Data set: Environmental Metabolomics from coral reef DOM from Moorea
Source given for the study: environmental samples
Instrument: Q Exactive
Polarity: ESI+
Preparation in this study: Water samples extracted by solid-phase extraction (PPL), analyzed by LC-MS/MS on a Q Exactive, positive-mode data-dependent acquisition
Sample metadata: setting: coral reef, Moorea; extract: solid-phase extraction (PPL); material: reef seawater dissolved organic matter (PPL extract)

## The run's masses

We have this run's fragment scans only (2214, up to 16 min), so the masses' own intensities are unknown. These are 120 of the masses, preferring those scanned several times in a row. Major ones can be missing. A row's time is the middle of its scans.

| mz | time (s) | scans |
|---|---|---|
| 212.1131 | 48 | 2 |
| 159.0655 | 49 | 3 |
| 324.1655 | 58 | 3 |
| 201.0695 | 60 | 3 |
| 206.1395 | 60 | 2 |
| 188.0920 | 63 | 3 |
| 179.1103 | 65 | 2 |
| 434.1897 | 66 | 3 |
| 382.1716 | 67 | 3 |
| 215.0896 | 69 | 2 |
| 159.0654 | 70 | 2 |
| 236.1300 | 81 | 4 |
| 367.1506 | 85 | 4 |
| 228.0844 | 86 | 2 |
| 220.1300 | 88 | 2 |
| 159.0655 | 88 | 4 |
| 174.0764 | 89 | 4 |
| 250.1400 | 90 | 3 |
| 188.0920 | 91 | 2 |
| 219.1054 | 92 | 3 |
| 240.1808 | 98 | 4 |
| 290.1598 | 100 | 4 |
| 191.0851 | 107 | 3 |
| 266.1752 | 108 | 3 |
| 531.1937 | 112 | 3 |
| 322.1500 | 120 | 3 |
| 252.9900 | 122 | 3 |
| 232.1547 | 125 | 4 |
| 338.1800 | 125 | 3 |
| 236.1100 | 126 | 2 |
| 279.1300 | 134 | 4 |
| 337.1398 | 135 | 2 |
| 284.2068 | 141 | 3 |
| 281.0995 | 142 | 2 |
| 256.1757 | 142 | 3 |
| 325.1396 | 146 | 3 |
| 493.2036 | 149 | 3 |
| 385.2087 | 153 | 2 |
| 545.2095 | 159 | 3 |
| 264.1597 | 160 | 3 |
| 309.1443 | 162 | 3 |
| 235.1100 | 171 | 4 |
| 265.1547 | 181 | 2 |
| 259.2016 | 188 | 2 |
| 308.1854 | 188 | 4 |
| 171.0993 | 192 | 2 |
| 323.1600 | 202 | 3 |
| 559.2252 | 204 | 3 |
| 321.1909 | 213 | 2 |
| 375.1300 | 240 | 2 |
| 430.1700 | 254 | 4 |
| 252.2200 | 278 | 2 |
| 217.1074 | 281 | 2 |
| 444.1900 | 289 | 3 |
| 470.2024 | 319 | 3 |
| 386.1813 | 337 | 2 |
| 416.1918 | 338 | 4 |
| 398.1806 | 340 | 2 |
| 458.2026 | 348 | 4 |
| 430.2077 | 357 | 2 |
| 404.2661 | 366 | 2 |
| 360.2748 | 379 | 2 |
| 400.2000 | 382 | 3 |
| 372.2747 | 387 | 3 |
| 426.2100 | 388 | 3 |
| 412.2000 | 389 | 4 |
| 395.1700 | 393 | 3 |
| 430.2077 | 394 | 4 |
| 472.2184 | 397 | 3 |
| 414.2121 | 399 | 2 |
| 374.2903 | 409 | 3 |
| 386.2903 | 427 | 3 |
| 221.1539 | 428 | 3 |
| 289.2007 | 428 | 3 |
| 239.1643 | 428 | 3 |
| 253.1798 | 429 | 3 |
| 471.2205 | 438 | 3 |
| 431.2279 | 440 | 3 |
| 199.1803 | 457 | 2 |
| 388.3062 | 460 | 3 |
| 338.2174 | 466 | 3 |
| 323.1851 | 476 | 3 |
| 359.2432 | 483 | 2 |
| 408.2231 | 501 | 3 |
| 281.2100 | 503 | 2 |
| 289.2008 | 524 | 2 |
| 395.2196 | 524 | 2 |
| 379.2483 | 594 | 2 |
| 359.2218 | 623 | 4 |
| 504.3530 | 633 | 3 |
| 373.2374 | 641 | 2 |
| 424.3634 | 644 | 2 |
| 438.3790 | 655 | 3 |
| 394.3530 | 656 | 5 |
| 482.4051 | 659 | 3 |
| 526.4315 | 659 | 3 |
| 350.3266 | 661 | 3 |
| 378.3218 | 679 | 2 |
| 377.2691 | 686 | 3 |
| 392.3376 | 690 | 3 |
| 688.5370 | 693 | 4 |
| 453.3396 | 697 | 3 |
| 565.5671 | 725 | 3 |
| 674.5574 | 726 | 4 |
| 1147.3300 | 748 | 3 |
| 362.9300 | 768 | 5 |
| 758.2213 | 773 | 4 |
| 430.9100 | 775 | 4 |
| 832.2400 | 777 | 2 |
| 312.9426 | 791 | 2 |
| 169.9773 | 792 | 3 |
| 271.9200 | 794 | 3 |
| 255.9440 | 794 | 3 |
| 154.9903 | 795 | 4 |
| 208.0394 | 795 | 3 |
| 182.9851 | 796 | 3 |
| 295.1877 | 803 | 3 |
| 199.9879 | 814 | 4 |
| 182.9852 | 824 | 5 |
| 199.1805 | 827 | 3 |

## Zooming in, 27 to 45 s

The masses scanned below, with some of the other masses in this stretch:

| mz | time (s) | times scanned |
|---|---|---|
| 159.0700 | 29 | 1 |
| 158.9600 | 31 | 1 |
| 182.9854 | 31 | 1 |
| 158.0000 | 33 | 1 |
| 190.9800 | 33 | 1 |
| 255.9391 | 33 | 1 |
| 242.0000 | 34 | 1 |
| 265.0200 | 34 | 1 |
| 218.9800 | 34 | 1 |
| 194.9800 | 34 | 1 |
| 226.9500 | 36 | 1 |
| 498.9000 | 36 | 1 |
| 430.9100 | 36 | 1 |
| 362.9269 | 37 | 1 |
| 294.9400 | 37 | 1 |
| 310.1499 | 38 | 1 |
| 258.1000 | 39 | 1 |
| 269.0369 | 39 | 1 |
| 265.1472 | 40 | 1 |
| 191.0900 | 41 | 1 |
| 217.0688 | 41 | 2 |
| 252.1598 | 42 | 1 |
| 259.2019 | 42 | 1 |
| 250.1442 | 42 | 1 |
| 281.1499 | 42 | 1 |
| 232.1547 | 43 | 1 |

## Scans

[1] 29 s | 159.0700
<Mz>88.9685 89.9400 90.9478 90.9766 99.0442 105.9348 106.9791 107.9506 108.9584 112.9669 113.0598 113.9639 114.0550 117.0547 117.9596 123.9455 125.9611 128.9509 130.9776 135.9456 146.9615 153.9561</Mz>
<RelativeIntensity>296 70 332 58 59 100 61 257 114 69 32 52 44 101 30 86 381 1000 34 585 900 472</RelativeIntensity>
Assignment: Likely inorganic or metal-containing ion.

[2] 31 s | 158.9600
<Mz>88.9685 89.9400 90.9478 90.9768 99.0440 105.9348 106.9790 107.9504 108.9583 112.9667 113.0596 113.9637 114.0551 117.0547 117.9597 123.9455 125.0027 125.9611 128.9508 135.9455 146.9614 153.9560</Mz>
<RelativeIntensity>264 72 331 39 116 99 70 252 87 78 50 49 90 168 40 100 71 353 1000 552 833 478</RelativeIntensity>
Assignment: Likely inorganic or metal-containing ion.

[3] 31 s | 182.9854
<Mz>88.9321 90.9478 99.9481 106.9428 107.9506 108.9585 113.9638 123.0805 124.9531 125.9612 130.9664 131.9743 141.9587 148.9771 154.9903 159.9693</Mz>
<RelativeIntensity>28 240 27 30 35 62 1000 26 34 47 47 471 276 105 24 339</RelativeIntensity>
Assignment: Likely inorganic or metal-containing ion.

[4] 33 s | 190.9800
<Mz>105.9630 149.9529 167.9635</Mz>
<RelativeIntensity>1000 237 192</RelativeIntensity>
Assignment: Likely inorganic or metal-containing ion.

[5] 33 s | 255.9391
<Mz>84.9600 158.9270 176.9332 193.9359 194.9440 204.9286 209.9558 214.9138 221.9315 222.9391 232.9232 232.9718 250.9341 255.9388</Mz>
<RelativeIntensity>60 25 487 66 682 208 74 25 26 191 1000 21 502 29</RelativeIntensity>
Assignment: Likely inorganic or metal-containing ion.

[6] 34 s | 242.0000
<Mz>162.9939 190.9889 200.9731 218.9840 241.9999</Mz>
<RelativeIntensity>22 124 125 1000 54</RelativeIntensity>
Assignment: Likely inorganic or metal-containing ion.

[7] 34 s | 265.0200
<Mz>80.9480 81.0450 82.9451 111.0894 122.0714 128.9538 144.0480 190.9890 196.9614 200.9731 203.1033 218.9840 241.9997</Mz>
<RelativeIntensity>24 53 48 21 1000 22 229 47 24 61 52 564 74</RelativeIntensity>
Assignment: Likely inorganic or metal-containing ion. A better scan would help confirm this.

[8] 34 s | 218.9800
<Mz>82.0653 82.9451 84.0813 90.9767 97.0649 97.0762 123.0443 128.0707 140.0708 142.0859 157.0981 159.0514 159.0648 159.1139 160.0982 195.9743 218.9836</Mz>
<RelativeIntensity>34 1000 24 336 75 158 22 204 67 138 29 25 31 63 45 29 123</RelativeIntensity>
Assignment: Likely inorganic or metal-containing ion. A better scan would help confirm this.

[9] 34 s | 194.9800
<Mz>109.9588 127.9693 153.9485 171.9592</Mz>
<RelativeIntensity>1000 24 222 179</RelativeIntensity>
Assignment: Likely inorganic or metal-containing ion.

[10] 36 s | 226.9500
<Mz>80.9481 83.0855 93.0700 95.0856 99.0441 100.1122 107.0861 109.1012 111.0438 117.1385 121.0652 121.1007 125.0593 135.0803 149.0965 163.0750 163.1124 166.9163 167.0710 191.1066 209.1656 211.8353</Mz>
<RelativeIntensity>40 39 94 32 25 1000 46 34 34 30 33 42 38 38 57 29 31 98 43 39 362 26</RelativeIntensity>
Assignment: Likely salt cluster ion. A better scan would help confirm this.

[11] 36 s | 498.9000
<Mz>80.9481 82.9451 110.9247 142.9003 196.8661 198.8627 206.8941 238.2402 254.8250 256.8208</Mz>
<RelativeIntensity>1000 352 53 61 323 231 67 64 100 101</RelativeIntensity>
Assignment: Likely salt cluster ion.

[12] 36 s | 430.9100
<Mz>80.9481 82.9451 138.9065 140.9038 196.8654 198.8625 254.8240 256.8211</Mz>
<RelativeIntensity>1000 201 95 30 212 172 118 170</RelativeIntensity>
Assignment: Likely salt cluster ion.

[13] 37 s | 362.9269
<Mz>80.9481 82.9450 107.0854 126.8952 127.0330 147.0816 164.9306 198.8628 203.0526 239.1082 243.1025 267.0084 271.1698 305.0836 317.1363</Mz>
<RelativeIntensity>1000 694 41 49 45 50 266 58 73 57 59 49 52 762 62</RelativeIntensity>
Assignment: Likely salt cluster ion. A better scan would help confirm this.

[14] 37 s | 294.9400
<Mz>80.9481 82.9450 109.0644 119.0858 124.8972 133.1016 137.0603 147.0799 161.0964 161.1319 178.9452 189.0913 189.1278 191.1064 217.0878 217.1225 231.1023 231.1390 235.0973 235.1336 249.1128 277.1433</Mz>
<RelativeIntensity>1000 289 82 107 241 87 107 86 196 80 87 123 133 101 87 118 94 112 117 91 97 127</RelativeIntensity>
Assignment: Likely salt cluster ion. A better scan would help confirm this.

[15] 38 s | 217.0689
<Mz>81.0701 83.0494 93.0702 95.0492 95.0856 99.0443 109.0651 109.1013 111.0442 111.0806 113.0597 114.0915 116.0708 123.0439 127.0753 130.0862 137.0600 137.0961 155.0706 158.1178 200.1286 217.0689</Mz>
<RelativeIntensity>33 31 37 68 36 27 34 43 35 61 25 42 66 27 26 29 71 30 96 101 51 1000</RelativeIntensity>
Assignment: Small ions: 111.0806 C7H11O+, 111.0442 C6H7O2+, 95.0492 C6H7O+, 93.0702 C7H9+, 83.0494 C5H7O+.

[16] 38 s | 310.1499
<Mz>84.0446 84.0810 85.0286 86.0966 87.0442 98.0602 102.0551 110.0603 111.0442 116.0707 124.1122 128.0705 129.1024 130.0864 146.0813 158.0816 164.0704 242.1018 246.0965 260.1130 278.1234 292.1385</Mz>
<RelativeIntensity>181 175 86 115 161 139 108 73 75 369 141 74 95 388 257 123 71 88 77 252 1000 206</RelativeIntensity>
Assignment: Composition C12H24NO8+; not identified further.

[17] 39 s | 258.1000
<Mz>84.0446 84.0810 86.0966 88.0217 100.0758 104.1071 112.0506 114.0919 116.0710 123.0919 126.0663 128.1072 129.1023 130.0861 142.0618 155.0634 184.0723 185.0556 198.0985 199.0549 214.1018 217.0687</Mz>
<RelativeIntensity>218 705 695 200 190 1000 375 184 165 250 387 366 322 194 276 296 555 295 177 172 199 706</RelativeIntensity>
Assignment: Small ions: 126.0663 C5H8N3O+, 112.0506 C4H6N3O+, 104.1071 C5H14NO+, 86.0966 C5H12N+, 84.0810 C5H10N+.

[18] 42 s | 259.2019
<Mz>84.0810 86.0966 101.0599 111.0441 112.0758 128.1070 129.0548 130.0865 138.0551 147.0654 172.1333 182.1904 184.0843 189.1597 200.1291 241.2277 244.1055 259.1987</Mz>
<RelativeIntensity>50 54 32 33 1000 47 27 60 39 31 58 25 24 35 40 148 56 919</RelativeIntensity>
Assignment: Small ions: 172.1333 C9H18NO2+, 130.0865 C6H12NO2+, 112.0758 C6H10NO+, 86.0966 C5H12N+, 84.0810 C5H10N+. Tentative formulas, best first: C13H27N2O3+, score 0.86. Top candidate: [M+H]+ of C13H26N2O3.

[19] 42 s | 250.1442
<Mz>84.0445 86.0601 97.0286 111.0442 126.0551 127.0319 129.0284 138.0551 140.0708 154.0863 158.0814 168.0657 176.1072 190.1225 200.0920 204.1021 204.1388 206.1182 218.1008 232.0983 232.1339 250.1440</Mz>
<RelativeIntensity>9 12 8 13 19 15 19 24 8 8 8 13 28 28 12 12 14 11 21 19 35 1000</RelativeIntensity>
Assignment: Fragment formulas: 232.1339 C14H18NO2+, 190.1225 C12H16NO+, 176.1072 C11H14NO+. Composition C14H20NO3+; not identified further.

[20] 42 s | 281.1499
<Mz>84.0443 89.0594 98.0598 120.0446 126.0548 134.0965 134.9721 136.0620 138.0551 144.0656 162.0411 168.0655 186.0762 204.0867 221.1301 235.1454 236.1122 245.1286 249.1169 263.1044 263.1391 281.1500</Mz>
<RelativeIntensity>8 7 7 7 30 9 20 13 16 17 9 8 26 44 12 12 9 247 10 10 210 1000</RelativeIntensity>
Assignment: Assigned product ions: 263.1391 C14H19N2O3+, 245.1286 C14H17N2O2+, 126.0548 C6H8NO2+. Tentative composition C14H21N2O4+.

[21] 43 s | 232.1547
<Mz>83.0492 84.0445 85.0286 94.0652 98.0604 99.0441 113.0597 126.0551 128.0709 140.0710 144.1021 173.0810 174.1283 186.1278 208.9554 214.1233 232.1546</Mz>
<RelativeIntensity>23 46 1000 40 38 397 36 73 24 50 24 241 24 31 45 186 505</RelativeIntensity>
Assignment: acylcarnitine; CAR 4:0; C11H21NO4; [M+H]+.

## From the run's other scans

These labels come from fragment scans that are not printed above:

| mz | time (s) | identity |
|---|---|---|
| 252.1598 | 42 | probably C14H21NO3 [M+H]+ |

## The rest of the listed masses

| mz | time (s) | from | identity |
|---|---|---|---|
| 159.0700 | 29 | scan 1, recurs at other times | probably an inorganic or metal-containing ion (perhaps background, or a peak's tail) |
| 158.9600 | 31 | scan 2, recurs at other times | probably an inorganic or metal-containing ion (perhaps background, or a peak's tail) |
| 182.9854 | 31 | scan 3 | probably an inorganic or metal-containing ion |
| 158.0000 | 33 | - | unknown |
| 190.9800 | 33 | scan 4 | probably an inorganic or metal-containing ion |
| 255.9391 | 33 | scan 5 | probably an inorganic or metal-containing ion |
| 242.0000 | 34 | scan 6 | probably an inorganic or metal-containing ion |
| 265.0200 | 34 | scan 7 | probably an inorganic or metal-containing ion |
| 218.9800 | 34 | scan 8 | probably an inorganic or metal-containing ion |
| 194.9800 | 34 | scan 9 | probably an inorganic or metal-containing ion |
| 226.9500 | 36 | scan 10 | probably a salt cluster ion |
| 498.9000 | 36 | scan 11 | probably a salt cluster ion |
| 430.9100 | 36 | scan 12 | probably a salt cluster ion |
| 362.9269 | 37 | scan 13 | probably a salt cluster ion |
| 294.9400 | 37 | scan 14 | probably a salt cluster ion |
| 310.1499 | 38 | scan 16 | C12H24NO8+ |
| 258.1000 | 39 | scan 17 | unknown |
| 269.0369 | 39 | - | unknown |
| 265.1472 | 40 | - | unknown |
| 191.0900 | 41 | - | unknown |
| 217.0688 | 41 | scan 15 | unknown |
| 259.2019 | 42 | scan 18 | unknown |
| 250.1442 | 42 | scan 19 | C14H20NO3+ |
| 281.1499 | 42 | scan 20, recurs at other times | tentatively C14H21N2O4+ (perhaps background, or a peak's tail) |
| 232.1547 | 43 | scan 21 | CAR 4:0, C11H21NO4 [M+H]+ |